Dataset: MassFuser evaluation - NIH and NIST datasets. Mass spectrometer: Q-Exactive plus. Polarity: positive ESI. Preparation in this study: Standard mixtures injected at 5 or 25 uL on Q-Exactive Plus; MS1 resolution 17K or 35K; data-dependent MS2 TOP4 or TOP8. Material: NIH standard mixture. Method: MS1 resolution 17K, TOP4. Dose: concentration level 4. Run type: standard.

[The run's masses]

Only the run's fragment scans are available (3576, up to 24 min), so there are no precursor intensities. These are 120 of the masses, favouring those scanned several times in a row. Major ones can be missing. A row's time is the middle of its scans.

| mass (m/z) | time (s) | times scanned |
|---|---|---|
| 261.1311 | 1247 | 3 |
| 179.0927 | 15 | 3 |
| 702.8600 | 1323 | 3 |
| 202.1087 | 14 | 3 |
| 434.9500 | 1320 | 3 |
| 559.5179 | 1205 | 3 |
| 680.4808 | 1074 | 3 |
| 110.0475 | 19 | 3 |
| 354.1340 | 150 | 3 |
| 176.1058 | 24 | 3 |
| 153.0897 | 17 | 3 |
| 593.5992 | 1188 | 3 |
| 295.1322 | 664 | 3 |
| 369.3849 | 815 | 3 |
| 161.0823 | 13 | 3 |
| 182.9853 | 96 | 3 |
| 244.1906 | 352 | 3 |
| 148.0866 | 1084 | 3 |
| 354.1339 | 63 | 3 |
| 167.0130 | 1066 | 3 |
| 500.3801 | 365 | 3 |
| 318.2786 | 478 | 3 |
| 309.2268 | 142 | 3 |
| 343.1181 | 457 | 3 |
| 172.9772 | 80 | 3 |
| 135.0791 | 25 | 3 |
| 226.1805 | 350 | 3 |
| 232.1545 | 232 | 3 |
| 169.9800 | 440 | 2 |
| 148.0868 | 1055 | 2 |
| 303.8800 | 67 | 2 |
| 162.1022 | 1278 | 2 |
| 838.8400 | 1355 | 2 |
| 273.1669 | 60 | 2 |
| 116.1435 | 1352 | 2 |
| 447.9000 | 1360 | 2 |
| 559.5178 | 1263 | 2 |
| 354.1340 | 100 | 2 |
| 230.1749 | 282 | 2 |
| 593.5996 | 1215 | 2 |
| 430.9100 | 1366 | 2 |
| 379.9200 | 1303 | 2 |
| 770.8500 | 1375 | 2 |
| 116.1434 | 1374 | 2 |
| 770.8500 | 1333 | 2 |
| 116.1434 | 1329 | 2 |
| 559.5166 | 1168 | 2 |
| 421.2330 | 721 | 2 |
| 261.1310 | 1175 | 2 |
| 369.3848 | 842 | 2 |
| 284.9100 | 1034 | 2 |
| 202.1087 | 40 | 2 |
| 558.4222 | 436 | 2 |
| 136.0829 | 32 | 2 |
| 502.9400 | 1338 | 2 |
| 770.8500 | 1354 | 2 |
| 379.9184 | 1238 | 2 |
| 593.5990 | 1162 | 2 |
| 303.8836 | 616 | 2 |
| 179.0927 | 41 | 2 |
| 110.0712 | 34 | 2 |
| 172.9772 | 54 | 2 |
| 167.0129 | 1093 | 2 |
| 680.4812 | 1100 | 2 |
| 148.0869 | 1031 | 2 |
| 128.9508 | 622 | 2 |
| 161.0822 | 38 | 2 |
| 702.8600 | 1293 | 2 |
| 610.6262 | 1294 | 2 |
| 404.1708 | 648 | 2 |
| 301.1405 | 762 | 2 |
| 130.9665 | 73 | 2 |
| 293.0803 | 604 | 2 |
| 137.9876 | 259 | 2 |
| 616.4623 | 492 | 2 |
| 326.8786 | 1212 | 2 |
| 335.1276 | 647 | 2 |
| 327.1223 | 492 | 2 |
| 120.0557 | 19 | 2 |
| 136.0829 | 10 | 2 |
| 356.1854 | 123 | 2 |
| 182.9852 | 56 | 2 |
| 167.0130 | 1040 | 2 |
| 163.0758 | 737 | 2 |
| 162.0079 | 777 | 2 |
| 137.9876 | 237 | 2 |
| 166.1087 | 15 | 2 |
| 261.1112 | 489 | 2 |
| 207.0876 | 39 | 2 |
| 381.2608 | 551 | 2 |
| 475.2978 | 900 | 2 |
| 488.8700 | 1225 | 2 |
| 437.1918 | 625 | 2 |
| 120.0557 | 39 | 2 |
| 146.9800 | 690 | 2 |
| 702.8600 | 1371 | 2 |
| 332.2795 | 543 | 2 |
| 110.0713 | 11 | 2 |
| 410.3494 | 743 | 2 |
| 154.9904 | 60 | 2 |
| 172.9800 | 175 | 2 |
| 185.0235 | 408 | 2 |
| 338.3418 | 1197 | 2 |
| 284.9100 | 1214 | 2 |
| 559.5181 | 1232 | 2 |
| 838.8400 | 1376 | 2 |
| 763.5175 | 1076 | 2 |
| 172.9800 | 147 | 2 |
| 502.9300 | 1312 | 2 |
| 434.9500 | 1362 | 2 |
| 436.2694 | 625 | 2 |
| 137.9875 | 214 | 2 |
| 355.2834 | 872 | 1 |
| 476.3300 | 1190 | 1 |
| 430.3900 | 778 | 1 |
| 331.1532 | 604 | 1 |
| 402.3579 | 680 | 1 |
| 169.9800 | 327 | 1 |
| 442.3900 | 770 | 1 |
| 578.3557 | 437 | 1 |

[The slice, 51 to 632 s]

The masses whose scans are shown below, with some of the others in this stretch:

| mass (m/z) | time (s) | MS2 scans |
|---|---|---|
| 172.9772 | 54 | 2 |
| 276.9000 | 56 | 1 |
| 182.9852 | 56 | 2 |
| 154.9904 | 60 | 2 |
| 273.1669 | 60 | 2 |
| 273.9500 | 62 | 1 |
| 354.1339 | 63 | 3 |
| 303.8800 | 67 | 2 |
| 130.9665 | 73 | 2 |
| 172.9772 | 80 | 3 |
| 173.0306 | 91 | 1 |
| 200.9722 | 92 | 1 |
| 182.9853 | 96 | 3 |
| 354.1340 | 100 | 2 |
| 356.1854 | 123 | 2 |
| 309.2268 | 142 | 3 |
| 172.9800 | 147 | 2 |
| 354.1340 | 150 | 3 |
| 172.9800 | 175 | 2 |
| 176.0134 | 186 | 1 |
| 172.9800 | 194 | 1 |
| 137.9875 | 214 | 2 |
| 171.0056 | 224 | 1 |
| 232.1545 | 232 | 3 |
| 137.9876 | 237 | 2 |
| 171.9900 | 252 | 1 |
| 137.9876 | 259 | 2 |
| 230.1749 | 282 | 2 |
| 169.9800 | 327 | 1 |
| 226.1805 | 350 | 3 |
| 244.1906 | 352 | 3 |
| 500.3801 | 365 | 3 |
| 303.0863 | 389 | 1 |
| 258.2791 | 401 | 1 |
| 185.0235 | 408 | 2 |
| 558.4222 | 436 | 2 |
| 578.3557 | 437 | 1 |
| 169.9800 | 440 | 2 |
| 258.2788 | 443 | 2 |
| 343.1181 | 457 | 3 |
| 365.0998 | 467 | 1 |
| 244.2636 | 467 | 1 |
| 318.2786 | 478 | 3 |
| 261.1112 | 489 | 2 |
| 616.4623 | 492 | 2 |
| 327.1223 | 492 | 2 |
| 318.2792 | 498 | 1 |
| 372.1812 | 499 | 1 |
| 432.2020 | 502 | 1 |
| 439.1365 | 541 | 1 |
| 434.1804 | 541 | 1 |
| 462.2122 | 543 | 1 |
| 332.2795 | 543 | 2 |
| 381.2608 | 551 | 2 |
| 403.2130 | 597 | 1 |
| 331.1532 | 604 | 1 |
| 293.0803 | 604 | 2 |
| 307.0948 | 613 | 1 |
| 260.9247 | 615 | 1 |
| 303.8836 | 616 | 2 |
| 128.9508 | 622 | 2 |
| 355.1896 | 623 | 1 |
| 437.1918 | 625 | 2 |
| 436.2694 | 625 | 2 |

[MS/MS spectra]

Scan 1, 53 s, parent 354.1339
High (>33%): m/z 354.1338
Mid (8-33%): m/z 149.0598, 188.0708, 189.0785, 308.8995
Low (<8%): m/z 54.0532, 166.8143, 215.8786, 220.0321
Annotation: The ion is C20H20NO5+.
Fragment ions:
- 149.0598: C9H9O2+
- 188.0708: C11H10NO2+
- 189.0785: C11H11NO2+•
- 354.1338: C20H20NO5+ precursor

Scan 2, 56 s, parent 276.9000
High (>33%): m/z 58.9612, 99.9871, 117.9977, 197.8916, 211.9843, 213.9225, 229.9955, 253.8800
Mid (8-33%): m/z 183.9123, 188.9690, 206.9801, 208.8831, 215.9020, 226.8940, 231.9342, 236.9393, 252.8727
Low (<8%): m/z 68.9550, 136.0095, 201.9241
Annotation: Likely inorganic or metal-containing ion.

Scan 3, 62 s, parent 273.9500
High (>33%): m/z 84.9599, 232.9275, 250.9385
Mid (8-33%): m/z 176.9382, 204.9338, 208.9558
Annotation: Likely inorganic or metal-containing ion.

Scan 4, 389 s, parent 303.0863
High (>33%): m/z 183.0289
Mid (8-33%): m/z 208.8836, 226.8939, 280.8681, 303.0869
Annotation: Ion C16H15O6+, likely [M+H]+ of C16H14O6; structure open.
Fragment ions:
- 183.0289: C8H7O5+
- 303.0869: C16H15O6+ precursor

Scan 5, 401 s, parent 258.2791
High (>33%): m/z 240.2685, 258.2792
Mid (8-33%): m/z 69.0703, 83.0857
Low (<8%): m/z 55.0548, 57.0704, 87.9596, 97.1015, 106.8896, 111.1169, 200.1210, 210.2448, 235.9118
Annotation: Ion C16H36NO+, likely [M+H]+ of C16H35NO; structure open.
Structure candidates for C16H35NO [M+H]+, most likely first:
- 1-aminohexadecan-2-ol, CCCCCCCCCCCCCCC(O)CN, p=22%
- CCCCCCCCCCCCC(O)CCCN (in silico), p=3%
- none of these, p=75%
Fragment ions:
- 55.0548: C4H7+
- 57.0704: C4H9+
- 69.0703: C5H9+
- 83.0857: C6H11+
- 97.1015: C7H13+
- 111.1169: C8H15+
- 240.2685: C16H34N+ loss of H2O
- 258.2792: C16H36NO+ precursor

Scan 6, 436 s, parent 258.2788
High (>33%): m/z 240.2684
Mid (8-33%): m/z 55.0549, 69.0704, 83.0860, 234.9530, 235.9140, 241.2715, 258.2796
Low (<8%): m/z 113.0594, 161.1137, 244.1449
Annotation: Ion C16H36NO+, likely [M+H]+ of C16H35NO; structure open.
Structure candidates for C16H35NO [M+H]+, most likely first:
- 1-aminohexadecan-2-ol, CCCCCCCCCCCCCCC(O)CN, p=22%
- CCCCCCCCCCCCC(O)CCCN (in silico), p=3%
- none of these, p=75%
Fragment ions:
- 55.0549: C4H7+
- 69.0704: C5H9+
- 83.0860: C6H11+
- 240.2684: C16H34N+ loss of H2O
- 258.2796: C16H36NO+ precursor

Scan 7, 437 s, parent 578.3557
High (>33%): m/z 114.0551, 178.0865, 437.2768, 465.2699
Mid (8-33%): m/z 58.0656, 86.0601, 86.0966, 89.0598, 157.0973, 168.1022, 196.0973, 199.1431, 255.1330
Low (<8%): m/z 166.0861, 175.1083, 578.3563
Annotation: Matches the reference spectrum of destruxin A. Formula C29H47N5O7, ion [M+H]+, structure C=CCC1OC(=O)CCNC(=O)C(C)N(C)C(=O)C(C(C)C)N(C)C(=O)C(C(C)CC)NC(=O)C2CCCN2C1=O. Isomers are not excluded. Class: Organic acids and derivatives / Peptidomimetics.
Fragment ions:
- 58.0656: C3H8N+
- 86.0601: C4H8NO+
- 86.0966: C5H12N+
- 114.0551: C5H8NO2+
- 157.0973: C7H13N2O2+
- 166.0861: C9H12NO2+
- 168.1022: C9H14NO2+
- 175.1083: C7H15N2O3+
- 178.0865: C10H12NO2+
- 196.0973: C10H14NO3+
- 437.2768: C22H37N4O5+
- 465.2699: C23H37N4O6+
- 578.3563: C29H48N5O7+ precursor

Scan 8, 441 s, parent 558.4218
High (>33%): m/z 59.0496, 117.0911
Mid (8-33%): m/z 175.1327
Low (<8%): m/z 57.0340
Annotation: C27H56O10, seen as [M+NH4]+; assigned to PPG (9), CC(O)COC(C)COC(C)COC(C)COC(C)COC(C)COC(C)COC(C)COC(C)CO. Class: Organooxygen compounds.
Structure candidates for C27H56O10 [M+NH4]+, most likely first:
- PPG (9), CC(O)COC(C)COC(C)COC(C)COC(C)COC(C)COC(C)COC(C)COC(C)CO, p=97%
- none of these, p=3%
Fragment ions:
- 57.0340: C3H5O+
- 59.0496: C3H7O+
- 117.0911: C6H13O2+
- 175.1327: C9H19O3+

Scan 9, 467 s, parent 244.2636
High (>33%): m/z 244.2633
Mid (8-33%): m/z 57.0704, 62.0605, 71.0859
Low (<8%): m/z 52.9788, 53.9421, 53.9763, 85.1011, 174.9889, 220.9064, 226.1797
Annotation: Ion C15H34NO+, likely [M+H]+ of C15H33NO; structure open.
Structure candidates for C15H33NO [M+H]+, most likely first:
- 2-(tridecan-2-ylamino)ethanol, CCCCCCCCCCCC(C)NCCO, p=15%
- none of these, p=85%
Fragment ions:
- 57.0704: C4H9+
- 62.0605: C2H8NO+
- 71.0859: C5H11+
- 85.1011: C6H13+
- 244.2633: C15H34NO+ precursor

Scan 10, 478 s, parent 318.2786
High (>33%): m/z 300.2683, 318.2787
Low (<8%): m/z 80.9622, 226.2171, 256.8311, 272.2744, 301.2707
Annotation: The ion is C21H36NO+. Class: Organonitrogen compounds.
Fragment ions:
- 226.2171: C14H28NO+ loss of C7H8
- 300.2683: C21H34N+ loss of H2O
- 318.2787: C21H36NO+ precursor

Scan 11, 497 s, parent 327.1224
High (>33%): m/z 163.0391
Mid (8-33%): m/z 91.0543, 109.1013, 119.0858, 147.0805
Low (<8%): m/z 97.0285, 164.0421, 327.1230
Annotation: Level 2: 7-[(E)-3-methyl-4-(4-methyl-5-oxo-2H-furan-2-yl)but-2-enoxy]chromen-2-one | C19H18O5 | [M+H]+ | CC(=CCOc1ccc2ccc(=O)oc2c1)CC1C=C(C)C(=O)O1. Compound class: Phenylpropanoids and polyketides / Coumarins and derivatives.
Fragment ions:
- 91.0543: C7H7+
- 97.0285: C5H5O2+ (*C1C=C(C)C(=O)O1)
- 109.1013: C8H13+
- 119.0858: C9H11+
- 147.0805: C10H11O+
- 163.0391: C9H7O3+ (*Oc1ccc2ccc(=O)oc2c1)
- 327.1230: C19H19O5+ precursor

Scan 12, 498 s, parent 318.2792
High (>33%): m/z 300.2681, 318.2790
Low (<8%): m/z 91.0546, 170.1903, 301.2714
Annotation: The ion is C21H36NO+. Class: Organonitrogen compounds.
Fragment ions:
- 91.0546: C7H7+
- 170.1903: C11H24N+
- 300.2681: C21H34N+ loss of H2O
- 318.2790: C21H36NO+ precursor

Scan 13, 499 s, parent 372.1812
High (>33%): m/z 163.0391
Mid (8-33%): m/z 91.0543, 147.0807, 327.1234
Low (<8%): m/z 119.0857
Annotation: The ion is C21H26NO5+. Class: Coumarins and derivatives.
Fragment ions:
- 91.0543: C7H7+
- 119.0857: C9H11+
- 147.0807: C10H11O+
- 163.0391: C9H7O3+
- 327.1234: C19H19O5+ loss of C2H7N

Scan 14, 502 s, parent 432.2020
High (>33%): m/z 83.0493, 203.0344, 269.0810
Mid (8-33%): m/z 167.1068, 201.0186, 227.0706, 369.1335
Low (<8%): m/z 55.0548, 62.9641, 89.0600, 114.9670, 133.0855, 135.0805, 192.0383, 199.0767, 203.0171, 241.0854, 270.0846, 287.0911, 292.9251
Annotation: Ion C23H30NO7+, likely [M+NH4]+ of C23H26O7; structure open. Class: Coumarins and derivatives.
Structure candidates for C23H26O7 [M+NH4]+, most likely first:
- CC=C(C)C(=O)OC(COc1c2occc2cc2ccc(=O)oc12)C(C)(C)OCC (in silico), p=17%
- none of these, p=83%
Fragment ions:
- 55.0548: C4H7+
- 83.0493: C5H7O+
- 89.0600: C4H9O2+
- 133.0855: C6H13O3+
- 135.0805: C9H11O+
- 167.1068: C10H15O2+
- 199.0767: C13H11O2+
- 203.0344: C11H7O4+
- 227.0706: C14H11O3+
- 241.0854: C15H13O3+
- 269.0810: C16H13O4+
- 287.0911: C16H15O5+
- 369.1335: C21H21O6+

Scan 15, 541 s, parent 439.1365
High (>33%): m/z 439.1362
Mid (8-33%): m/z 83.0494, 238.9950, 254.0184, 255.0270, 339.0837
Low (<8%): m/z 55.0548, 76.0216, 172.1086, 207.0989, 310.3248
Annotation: Ion C22H24NaO8+, likely [M+Na]+ of C22H24O8; structure open. Class: Coumarins and derivatives.
Structure candidates for C22H24O8 [M+Na]+, most likely first:
- CC=C(C)C(=O)OC(COc1c2occc2c(OC)c2ccc(=O)oc12)C(C)(C)O, p=27%
- 7H-Furo[3,2-g][1]benzopyran, 2-butenoic acid deriv., CC=C(C)C(=O)OC(COc1c2ccoc2c(OC)c2oc(=O)ccc12)C(C)(C)O, p=25%
- none of these, p=48%
Fragment ions:
- 55.0548: C4H7+
- 83.0494: C5H7O+
- 207.0989: C10H16NaO3+
- 254.0184: C12H7NaO5+•
- 255.0270: C12H8NaO5+
- 339.0837: C17H16NaO6+
- 439.1362: C22H24NaO8+ precursor

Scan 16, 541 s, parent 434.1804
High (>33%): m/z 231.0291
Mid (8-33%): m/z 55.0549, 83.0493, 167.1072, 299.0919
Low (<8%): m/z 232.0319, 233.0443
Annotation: Comes out with scan 15, and the two masses fit one molecule, C22H24O8, as [M+Na]+ there and [M+NH4]+ here. Neutral formula C22H24O8 ([M+NH4]+); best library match [3-hydroxy-1-(4-methoxy-7-oxofuro[3,2-g]chromen-9-yl)oxy-3-methylbutan-2-yl] (E)-2-methylbut-2-enoate, SMILES CC=C(C)C(=O)OC(COc1c2occc2c(OC)c2ccc(=O)oc12)C(C)(C)O. Compound class: Phenylpropanoids and polyketides / Coumarins and derivatives.
Fragment ions:
- 55.0549: C4H7+ (*C(C)=CC)
- 83.0493: C5H7O+ (*C(=O)C(C)=CC)
- 167.1072: C10H15O2+
- 231.0291: C12H7O5+ (*Oc1c2occc2c(OC)c2ccc(=O)oc12)
- 233.0443: C12H9O5+ (*Oc1c2occc2c(OC)c2ccc(=O)oc12)
- 299.0919: C17H15O5+

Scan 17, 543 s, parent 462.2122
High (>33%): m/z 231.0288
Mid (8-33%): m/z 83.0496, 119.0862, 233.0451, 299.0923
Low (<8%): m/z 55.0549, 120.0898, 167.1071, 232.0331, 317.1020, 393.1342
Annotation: Ion C24H32NO8+, likely [M+NH4]+ of C24H28O8; structure open. Class: Coumarins and derivatives.
Structure candidates for C24H28O8 [M+NH4]+, most likely first:
- CC=C(C)C(=O)OC(COc1c2occc2c(OC)c2ccc(=O)oc12)C(C)(C)OCC (in silico), p=20%
- none of these, p=80%
Fragment ions:
- 55.0549: C4H7+
- 83.0496: C5H7O+
- 119.0862: C9H11+
- 167.1071: C10H15O2+
- 231.0288: C12H7O5+
- 233.0451: C12H9O5+
- 299.0923: C17H15O5+
- 317.1020: C17H17O6+

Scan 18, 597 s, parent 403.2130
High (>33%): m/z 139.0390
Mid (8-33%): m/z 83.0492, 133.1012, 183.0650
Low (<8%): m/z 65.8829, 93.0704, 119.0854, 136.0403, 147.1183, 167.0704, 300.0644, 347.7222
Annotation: The ion is C23H31O6+.
Structure candidates, most likely first:
- COc1cc(=O)oc(C2(C)OC2C(C)=CC(C)=CC2(C)OC(C)C3(C)OC23)c1C as [M+H]+, p=21%
- COc1cc(=O)oc(C(C)=CC(C)(O)C(O)C(C)=CC2(C)OC(C)C3(C)OC23)c1C as [M+H-H2O]+, p=8%
- Citreoviridin, COc1cc(=O)oc(C=CC=CC=CC(C)=CC2(C)OC(C)C(C)(O)C2O)c1C as [M+H]+, p=8%
- Citreoviridin 1b, COc1cc(C=CC=CC=CC(C)=CC2(C)OC(C)C(C)(O)C2O)oc(=O)c1C as [M+H]+, p=4%
- none of these, p=59%
Fragment ions:
- 83.0492: C5H7O+
- 93.0704: C7H9+
- 119.0854: C9H11+
- 133.1012: C10H13+
- 139.0390: C7H7O3+
- 167.0704: C9H11O3+
- 183.0650: C9H11O4+

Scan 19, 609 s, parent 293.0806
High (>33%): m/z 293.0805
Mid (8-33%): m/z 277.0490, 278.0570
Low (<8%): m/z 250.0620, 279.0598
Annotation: Tentatively karanjin, COc1c(-c2ccccc2)oc2c(ccc3occc32)c1=O (C18H12O4, [M+H]+). Class: Flavonoids.
Structure candidates for C18H12O4 [M+H]+, most likely first:
- karanjin, COc1c(-c2ccccc2)oc2c(ccc3occc32)c1=O, p=53%
- 7-methoxy-8-phenylfuro[3,2-h]chromen-6-one, COc1c(-c2ccccc2)oc2c(ccc3ccoc32)c1=O, p=13%
- Ponganone XI, COc1c(-c2ccccc2)oc2cc3occc3cc2c1=O, p=9%
- CCc1c(C2=C=CC=C2)oc2c(cc(O)c3occc32)c1=O (in silico), p=4%
- none of these, p=21%
Fragment ions:
- 277.0490: C17H9O4+ loss of CH4
- 278.0570: C17H10O4+•
- 293.0805: C18H13O4+ precursor

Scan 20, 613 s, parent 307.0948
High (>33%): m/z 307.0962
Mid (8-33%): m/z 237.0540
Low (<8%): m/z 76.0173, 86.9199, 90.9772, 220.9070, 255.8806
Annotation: Best ion formula, uncertain: C17H16NaO4+.

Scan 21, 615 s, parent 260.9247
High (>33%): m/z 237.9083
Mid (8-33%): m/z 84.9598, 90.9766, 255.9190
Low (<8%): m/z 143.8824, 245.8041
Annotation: Likely inorganic or metal-containing ion.

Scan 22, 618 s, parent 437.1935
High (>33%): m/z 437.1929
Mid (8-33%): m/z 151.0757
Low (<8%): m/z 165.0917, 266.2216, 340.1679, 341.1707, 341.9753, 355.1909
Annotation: Best ion formula, uncertain: C24H30NaO6+.
Fragment ions:
- 151.0757: C9H11O2+
- 165.0917: C10H13O2+
- 340.1679: C21H24O4+•
- 341.1707: C19H26NaO4+ loss of C5H4O2
- 355.1909: C22H27O4+ loss of C2H3NaO2
- 437.1929: C24H30NaO6+ precursor

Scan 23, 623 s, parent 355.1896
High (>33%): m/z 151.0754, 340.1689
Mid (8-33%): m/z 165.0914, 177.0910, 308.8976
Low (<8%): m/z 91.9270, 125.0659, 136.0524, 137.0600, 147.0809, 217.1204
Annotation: The ion is C22H27O4+.
Fragment ions:
- 137.0600: C8H9O2+
- 147.0809: C10H11O+
- 151.0754: C9H11O2+
- 165.0914: C10H13O2+
- 177.0910: C11H13O2+
- 340.1689: C21H24O4+•

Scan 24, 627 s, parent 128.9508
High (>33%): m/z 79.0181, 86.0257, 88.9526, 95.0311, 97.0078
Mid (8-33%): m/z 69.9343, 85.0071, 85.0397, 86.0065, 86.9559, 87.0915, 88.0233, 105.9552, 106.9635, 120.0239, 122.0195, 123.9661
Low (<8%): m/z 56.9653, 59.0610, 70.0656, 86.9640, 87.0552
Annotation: Not annotated.

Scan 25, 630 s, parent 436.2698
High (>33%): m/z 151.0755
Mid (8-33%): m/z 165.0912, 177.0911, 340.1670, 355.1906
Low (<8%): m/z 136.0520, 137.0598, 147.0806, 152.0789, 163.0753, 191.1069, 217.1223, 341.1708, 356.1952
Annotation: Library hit: 4-[(2R,3R)-3-[(3,4-dimethoxyphenyl)methyl]-4-methoxy-2-(methoxymethyl)butyl]-1,2-dimethoxybenzene; C24H34O6; [M+NH4]+; COCC(Cc1ccc(OC)c(OC)c1)C(COC)Cc1ccc(OC)c(OC)c1. Class: Dibenzylbutane lignans.
Fragment ions:
- 137.0598: C8H9O2+ (*c1ccc(OC)c(OC)c1)
- 147.0806: C10H11O+
- 151.0755: C9H11O2+ (*Cc1ccc(OC)c(OC)c1)
- 163.0753: C10H11O2+
- 165.0912: C10H13O2+
- 177.0911: C11H13O2+
- 191.1069: C12H15O2+
- 217.1223: C14H17O2+
- 340.1670: C21H24O4+•
- 355.1906: C22H27O4+

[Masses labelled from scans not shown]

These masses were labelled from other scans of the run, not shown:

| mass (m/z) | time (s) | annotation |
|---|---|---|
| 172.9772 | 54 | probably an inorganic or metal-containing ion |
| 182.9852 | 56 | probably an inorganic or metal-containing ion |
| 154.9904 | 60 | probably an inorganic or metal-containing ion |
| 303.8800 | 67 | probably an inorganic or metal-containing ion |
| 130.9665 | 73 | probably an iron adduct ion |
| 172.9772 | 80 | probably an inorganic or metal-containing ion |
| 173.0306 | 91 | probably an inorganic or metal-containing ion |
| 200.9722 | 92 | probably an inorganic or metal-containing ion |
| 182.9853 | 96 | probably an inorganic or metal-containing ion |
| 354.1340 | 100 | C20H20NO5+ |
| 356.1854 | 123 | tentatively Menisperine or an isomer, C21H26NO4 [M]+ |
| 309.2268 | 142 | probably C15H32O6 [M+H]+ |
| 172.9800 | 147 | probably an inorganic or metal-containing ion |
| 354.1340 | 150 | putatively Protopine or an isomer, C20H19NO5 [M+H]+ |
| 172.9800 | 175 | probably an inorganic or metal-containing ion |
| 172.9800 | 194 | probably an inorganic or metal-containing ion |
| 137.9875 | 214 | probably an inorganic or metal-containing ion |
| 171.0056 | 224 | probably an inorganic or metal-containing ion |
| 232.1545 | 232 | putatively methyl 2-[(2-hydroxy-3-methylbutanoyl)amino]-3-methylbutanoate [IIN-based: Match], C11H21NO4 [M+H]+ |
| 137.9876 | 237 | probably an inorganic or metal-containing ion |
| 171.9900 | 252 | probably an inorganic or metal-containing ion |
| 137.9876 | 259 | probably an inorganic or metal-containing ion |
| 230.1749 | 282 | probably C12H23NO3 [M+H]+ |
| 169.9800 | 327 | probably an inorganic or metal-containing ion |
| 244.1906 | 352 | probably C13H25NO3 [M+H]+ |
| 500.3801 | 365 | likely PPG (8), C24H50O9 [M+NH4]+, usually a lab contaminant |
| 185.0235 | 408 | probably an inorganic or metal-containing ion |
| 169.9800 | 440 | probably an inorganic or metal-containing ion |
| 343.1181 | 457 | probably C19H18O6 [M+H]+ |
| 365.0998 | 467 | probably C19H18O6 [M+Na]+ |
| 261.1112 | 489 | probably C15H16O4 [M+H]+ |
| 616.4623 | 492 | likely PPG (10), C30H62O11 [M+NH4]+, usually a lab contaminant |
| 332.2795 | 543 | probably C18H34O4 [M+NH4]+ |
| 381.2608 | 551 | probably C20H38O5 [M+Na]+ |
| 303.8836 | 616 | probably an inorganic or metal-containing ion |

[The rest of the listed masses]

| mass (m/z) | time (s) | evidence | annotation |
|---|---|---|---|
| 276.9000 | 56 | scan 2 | probably an inorganic or metal-containing ion |
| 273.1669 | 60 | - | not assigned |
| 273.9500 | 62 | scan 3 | probably an inorganic or metal-containing ion |
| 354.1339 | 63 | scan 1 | C20H20NO5+ |
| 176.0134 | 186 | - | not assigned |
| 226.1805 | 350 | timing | probably [M+H-H2O]+ of the molecule that gives 244.1906 (C13H25NO3) |
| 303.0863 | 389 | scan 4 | probably C16H14O6 [M+H]+ |
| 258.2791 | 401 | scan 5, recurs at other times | probably C16H35NO [M+H]+ (perhaps background, or a peak's tail) |
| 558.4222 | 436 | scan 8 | PPG (9), C27H56O10 [M+NH4]+, usually a lab contaminant |
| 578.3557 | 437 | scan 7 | putatively destruxin A or an isomer, C29H47N5O7 [M+H]+ |
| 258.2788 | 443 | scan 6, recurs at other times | probably C16H35NO [M+H]+ (perhaps background, or a peak's tail) |
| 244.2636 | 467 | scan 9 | probably C15H33NO [M+H]+ |
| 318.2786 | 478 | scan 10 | C21H36NO+ |
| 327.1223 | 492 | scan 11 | putatively 7-[(E)-3-methyl-4-(4-methyl-5-oxo-2H-furan-2-yl)but-2-enoxy]chromen-2-one, C19H18O5 [M+H]+ |
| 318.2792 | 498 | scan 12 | C21H36NO+ |
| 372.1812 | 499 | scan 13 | C21H26NO5+ |
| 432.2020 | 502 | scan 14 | probably C23H26O7 [M+NH4]+ |
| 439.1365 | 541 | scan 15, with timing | probably [M+Na]+ of the molecule that gives 434.1804 (C22H24O8) |
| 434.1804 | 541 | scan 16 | putatively [3-hydroxy-1-(4-methoxy-7-oxofuro[3,2-g]chromen-9-yl)oxy-3-methylbutan-2-yl] (E)-2-methylbut-2-enoate, C22H24O8 [M+NH4]+ |
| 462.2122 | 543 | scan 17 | probably C24H28O8 [M+NH4]+ |
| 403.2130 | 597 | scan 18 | C23H31O6+ |
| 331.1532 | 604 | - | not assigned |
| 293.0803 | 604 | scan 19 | tentatively karanjin, C18H12O4 [M+H]+ |
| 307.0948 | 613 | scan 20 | tentatively C17H16NaO4+ |
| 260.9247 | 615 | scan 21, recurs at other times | probably an inorganic or metal-containing ion (perhaps background, or a peak's tail) |
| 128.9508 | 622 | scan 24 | not assigned |
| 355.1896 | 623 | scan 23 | C22H27O4+ |
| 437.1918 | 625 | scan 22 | tentatively C24H30NaO6+ |
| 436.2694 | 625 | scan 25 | putatively 4-[(2R,3R)-3-[(3,4-dimethoxyphenyl)methyl]-4-methoxy-2-(methoxymethyl)butyl]-1,2-dimethoxybenzene, C24H34O6 [M+NH4]+ |

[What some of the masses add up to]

- At 352 s, 2 masses probably come from one molecule, C13H25NO3: 244.1906 [M+H]+ and 226.1805 [M+H-H2O]+.
- At 541 s, 2 masses probably come from one molecule, putatively [3-hydroxy-1-(4-methoxy-7-oxofuro[3,2-g]chromen-9-yl)oxy-3-methylbutan-2-yl] (E)-2-methylbut-2-enoate (C22H24O8): 434.1804 [M+NH4]+ and 439.1365 [M+Na]+.